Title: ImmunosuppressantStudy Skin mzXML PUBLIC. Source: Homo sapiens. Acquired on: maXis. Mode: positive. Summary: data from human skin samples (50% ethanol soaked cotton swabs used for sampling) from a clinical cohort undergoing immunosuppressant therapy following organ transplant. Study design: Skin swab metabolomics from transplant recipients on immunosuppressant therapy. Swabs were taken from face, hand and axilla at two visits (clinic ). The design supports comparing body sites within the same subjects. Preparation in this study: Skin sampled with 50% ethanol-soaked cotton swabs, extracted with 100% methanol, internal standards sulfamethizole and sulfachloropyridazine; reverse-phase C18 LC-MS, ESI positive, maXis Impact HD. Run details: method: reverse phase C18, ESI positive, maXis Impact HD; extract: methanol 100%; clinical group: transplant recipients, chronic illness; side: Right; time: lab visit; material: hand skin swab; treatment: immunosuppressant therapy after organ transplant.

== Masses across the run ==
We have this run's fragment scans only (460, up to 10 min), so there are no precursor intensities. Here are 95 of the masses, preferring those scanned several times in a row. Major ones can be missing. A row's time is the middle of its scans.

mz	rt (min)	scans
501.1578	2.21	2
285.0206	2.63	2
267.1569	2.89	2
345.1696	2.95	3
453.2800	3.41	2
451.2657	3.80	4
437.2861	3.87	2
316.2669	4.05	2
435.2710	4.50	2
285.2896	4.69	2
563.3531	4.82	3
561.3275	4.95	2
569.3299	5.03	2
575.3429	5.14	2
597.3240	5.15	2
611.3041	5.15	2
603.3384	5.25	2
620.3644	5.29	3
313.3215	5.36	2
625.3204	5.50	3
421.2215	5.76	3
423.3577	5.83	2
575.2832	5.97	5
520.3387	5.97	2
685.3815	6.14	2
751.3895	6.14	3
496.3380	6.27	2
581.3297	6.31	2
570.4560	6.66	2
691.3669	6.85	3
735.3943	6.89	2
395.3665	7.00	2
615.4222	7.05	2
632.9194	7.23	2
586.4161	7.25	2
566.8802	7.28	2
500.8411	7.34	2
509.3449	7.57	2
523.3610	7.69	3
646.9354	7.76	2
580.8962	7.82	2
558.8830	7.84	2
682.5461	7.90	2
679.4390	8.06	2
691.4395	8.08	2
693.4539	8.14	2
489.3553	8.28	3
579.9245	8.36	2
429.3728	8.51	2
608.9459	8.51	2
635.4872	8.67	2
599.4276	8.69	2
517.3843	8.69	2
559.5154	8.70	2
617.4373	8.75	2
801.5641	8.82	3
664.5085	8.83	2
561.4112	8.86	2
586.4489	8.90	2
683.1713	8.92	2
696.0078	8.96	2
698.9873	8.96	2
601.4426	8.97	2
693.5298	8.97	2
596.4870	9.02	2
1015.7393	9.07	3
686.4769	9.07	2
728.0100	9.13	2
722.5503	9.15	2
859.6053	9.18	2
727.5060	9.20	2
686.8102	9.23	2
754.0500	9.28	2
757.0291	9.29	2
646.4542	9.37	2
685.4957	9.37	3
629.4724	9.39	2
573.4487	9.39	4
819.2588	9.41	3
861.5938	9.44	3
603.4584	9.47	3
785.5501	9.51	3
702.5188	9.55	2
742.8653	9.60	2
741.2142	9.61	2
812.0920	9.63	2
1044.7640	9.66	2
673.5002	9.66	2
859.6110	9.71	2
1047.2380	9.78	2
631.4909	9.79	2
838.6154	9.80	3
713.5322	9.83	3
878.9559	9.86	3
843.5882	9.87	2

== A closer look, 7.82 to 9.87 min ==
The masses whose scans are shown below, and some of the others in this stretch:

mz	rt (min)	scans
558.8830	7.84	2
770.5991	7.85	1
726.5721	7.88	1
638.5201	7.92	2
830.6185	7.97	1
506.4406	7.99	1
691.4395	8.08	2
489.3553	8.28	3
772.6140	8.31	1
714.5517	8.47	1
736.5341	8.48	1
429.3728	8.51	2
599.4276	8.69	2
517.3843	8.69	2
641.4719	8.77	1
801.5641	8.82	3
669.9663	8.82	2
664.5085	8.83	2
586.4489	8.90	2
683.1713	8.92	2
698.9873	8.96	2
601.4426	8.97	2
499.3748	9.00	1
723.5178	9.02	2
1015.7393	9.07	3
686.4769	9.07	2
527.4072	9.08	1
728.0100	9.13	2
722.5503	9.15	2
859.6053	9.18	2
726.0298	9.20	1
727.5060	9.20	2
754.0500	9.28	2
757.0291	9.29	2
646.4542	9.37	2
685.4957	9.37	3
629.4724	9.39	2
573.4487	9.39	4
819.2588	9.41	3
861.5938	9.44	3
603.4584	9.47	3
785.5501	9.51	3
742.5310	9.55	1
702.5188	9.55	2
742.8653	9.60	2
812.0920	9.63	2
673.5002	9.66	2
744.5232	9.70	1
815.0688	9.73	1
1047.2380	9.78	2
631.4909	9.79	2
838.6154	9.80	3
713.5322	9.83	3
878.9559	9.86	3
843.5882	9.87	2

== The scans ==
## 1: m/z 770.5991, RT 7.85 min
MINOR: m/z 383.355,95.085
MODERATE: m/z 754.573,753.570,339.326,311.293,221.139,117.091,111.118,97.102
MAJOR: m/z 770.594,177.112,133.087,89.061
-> Tentative composition C40H84NO12+. (p = 0.57).
Fragment ions:
  770.594 precursor
  753.570 C40H81O12+ (loss of NH3)
  383.355 C27H45N+•
  339.326 C22H43O2+
  221.139 C10H21O5+
  177.112 C8H17O4+
  133.087 C6H13O3+
  117.091 C6H13O2+
  95.085 C7H11+

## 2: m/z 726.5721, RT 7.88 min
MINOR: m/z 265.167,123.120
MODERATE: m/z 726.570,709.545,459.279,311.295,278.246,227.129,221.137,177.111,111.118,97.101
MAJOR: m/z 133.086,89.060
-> Tentatively CCCCCCCCC=CCCCCCCCCOCCOCCOCCOCCOCCOCCOCCOCCOCCOCCO or a related isomer (C38H76O11, [M+NH4]+). (p = 0.52).
Fragment ions:
  726.570 precursor
  709.545 C38H77O11+ (loss of NH3)
  459.279 C20H43O11+
  311.295 C20H39O2+
  265.167 C15H23NO3+•
  227.129 C12H19O4+
  97.101 C7H13+
Chance of each structure for C38H76O11 [M+NH4]+:
  CCCCCCCCC=CCCCCCCCCOCCOCCOCCOCCOCCOCCOCCOCCOCCOCCO: 39%
  other: 61%

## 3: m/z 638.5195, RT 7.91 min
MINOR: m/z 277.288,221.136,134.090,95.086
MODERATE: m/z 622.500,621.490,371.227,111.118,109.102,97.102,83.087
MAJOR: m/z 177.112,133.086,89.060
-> Tentatively CCCCCCCCC=CCCCCCCCCOCCOCCOCCOCCOCCOCCOCCOCCO or a related isomer (C34H68O9, [M+NH4]+). (p = 0.54).
Fragment ions:
  621.490 C34H69O9+ (loss of NH3)
  371.227 C16H35O9+
  277.288 C20H37+
  111.118 C8H15+
  109.102 C8H13+
  97.102 C7H13+
  95.086 C7H11+

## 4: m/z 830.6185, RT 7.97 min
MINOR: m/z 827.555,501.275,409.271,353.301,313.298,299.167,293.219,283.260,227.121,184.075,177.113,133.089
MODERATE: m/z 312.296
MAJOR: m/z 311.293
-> C42H88NO14+; most likely C42H84O14 as [M+NH4]+. No structure assigned. (p = 0.89). Class: Fatty Acyls. A better scan would help confirm this.
Fragment ions:
  311.293 C20H39O2+
  177.113 C8H17O4+
Chance of each structure for C42H84O14 [M+NH4]+:
  CCCCCCCCCCCCCCCCCC(=O)OCCOCCOCCOCCOCCOCCOCCOCCOCCOCCOCCOCCO: 40%
  CC(CCC(C(=O)OCCOCCOCCOCCOCCOCCOCCOCCOCCOCCOCCOCCO)C(C)CC(C)(C)C)CC(C)(C)C: 3%
  other: 57%

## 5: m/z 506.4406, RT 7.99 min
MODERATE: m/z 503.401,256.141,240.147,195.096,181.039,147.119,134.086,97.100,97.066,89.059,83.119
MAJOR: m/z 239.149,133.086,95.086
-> Ion formula C28H60NO6+; adduct and structure open. A better scan would help confirm this.

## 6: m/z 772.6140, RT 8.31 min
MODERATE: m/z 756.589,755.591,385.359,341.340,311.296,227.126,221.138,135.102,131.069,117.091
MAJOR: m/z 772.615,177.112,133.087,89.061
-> C40H86NO12+; most likely C40H82O12 as [M+NH4]+. No structure assigned. (p = 0.74).
Fragment ions:
  772.615 precursor
  755.591 C40H83O12+ (loss of NH3)
  341.340 C22H45O2+
  311.296 C20H39O2+
  221.138 C10H21O5+
  177.112 C8H17O4+
  135.102 C6H15O3+
  133.087 C6H13O3+
  131.069 C6H11O3+
  117.091 C6H13O2+
Chance of each structure for C40H82O12 [M+NH4]+:
  CCCCCCCCCCCCCCCCCCOCCOCCOCCOCCOCCOCCOCCOCCOCCOCCOCCO: 15%
  other: 85%

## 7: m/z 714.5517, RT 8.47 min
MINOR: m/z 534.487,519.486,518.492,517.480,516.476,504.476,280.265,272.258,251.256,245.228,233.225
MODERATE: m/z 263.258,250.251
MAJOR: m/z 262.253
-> A weak lead: HexCer 34:2;O3, C40H75NO9, [M+H]+. (p = 0.52).
Fragment ions:
  534.487 C34H64NO3+
  516.476 C34H62NO2+
  504.476 C33H62NO2+
  280.265 C18H34NO+
  272.258 C16H34NO2+
  262.253 C18H32N+
  245.228 C18H29+

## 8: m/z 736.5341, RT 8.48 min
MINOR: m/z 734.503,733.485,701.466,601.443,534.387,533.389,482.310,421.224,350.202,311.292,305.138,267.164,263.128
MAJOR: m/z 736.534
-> Elutes with scan 7, and the two masses fit one molecule, C40H75NO9, as [M+H]+ there and [M+Na]+ here. So this ion is probably C40H75NNaO9+.
Fragment ions:
  736.534 precursor
  263.128 C15H19O4+

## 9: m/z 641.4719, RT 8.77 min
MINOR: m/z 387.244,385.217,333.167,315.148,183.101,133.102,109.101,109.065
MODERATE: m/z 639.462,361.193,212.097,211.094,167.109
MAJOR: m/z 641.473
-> Fragments with one fitting formula: 109.101 C8H13+, 109.065 C7H9O+.

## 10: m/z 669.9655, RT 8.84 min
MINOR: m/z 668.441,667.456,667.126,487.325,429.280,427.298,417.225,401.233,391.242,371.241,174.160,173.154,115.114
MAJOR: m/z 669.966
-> Fragments with one fitting formula: 174.160 C8H20N3O+.

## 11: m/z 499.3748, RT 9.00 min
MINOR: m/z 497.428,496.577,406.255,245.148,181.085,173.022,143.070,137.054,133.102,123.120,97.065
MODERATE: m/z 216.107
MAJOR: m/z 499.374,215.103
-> Tentative composition C30H52NaO4+. A better scan would help confirm this. (p = 0.82).
Fragment ions:
  499.374 precursor
  215.103 C12H16NaO2+
  181.085 C8H14NaO3+
  173.022 C8H6NaO3+
  143.070 C7H11O3+
  133.102 C10H13+
  97.065 C6H9O+
Chance of each structure for C30H52O4 [M+Na]+:
  Panaxatriol, CC1(C)CCCC(C)(C2CCC3(C)C2C(O)CC2C4(C)CCC(O)C(C)(C)C4C(O)CC23C)O1: 19%
  CC(C)(O)C1CCC(C)(C2CCC3(C)C2C(O)CC2C4(C)CCC(O)C(C)(C)C4CCC23C)O1: 3%
  other: 78%

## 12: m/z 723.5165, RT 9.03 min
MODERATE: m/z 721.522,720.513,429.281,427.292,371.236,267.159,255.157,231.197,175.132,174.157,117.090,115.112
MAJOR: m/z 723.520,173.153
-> Fragments with one fitting formula: 115.112 C7H15O+.

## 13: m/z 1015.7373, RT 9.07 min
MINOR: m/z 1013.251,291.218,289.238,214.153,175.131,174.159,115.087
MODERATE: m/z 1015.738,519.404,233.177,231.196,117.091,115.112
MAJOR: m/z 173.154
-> Fragments with one fitting formula: 115.112 C7H15O+, 115.087 C5H11N2O+.

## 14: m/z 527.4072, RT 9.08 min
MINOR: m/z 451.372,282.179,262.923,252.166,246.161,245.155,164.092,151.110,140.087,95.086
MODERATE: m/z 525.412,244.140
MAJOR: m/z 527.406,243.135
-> Fragments with one fitting formula: 95.086 C7H11+.

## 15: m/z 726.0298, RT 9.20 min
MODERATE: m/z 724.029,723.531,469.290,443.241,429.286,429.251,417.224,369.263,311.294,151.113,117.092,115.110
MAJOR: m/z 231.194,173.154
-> Fragments with one fitting formula: 117.092 C6H13O2+.

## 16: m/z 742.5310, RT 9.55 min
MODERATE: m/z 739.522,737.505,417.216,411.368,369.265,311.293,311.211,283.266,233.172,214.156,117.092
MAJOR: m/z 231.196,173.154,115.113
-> Tentative composition C39H78NNaO8P+. Another ion of the same compound would help confirm this. (p = 0.67).
Fragment ions:
  369.265 C21H37O5+
  311.293 C20H39O2+
  231.196 C13H27O3+
  173.154 C10H21O2+

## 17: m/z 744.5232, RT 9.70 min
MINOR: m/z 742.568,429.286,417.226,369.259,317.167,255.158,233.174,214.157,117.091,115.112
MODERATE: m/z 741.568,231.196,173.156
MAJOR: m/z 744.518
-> Unassigned.

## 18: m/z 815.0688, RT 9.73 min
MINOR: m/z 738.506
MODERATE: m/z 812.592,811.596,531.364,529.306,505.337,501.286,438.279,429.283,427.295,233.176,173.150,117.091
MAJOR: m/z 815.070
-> Fragments with one fitting formula: 117.091 C6H13O2+.

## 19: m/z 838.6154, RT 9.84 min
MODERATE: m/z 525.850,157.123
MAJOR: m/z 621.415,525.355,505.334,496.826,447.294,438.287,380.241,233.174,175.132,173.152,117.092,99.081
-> Fragments with one fitting formula: 157.123 C9H17O2+, 117.092 C6H13O2+, 99.081 C6H11O+.

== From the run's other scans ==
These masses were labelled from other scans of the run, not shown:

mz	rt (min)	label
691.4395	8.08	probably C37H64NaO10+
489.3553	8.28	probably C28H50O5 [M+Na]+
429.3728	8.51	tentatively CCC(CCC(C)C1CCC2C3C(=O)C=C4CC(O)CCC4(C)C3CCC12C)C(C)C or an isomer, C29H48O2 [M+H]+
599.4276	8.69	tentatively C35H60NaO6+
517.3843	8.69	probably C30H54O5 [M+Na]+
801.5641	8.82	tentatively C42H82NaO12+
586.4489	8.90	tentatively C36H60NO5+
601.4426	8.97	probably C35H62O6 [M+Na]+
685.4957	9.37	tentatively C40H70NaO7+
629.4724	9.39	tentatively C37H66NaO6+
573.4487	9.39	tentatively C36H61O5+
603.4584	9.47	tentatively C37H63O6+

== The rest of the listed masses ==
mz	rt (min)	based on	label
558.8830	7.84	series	probably an ethoxylated polymer, one of a series with steps of C2H4O
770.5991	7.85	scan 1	tentatively C40H84NO12+
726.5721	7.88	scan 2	tentatively CCCCCCCCC=CCCCCCCCCOCCOCCOCCOCCOCCOCCOCCOCCOCCOCCO or an isomer, C38H76O11 [M+NH4]+, usually a lab contaminant
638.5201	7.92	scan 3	tentatively CCCCCCCCC=CCCCCCCCCOCCOCCOCCOCCOCCOCCOCCOCCO or an isomer, C34H68O9 [M+NH4]+, usually a lab contaminant
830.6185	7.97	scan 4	probably C42H84O14 [M+NH4]+
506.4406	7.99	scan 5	probably C28H60NO6+
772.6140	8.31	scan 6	probably C40H82O12 [M+NH4]+
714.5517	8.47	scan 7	tentatively HexCer 34:2;O3, C40H75NO9 [M+H]+
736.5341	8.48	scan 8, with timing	probably [M+Na]+ of the molecule that gives 714.5517 (tentatively HexCer 34:2;O3)
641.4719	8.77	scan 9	unlabelled
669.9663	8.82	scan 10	unlabelled
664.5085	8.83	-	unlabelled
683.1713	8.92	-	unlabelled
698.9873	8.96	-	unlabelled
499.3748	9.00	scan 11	tentatively C30H52NaO4+
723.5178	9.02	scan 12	unlabelled
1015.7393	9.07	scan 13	unlabelled
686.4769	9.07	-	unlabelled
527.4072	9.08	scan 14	unlabelled
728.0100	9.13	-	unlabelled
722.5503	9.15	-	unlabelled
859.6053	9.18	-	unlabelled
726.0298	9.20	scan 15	unlabelled
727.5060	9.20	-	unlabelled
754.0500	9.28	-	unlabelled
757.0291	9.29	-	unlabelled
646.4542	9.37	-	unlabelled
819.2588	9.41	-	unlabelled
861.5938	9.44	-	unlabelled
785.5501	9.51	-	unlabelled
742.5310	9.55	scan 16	tentatively C39H78NNaO8P+
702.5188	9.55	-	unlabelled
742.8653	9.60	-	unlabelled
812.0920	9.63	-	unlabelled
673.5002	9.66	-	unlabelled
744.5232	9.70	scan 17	unlabelled
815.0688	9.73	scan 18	unlabelled
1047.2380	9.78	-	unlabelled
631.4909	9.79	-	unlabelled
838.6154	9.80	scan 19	unlabelled
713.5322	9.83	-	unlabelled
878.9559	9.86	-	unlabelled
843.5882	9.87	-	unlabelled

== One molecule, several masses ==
- At 8.47 min, 2 masses probably come from one molecule, tentatively HexCer 34:2;O3 (C40H75NO9): 714.5517 [M+H]+ and 736.5341 [M+Na]+.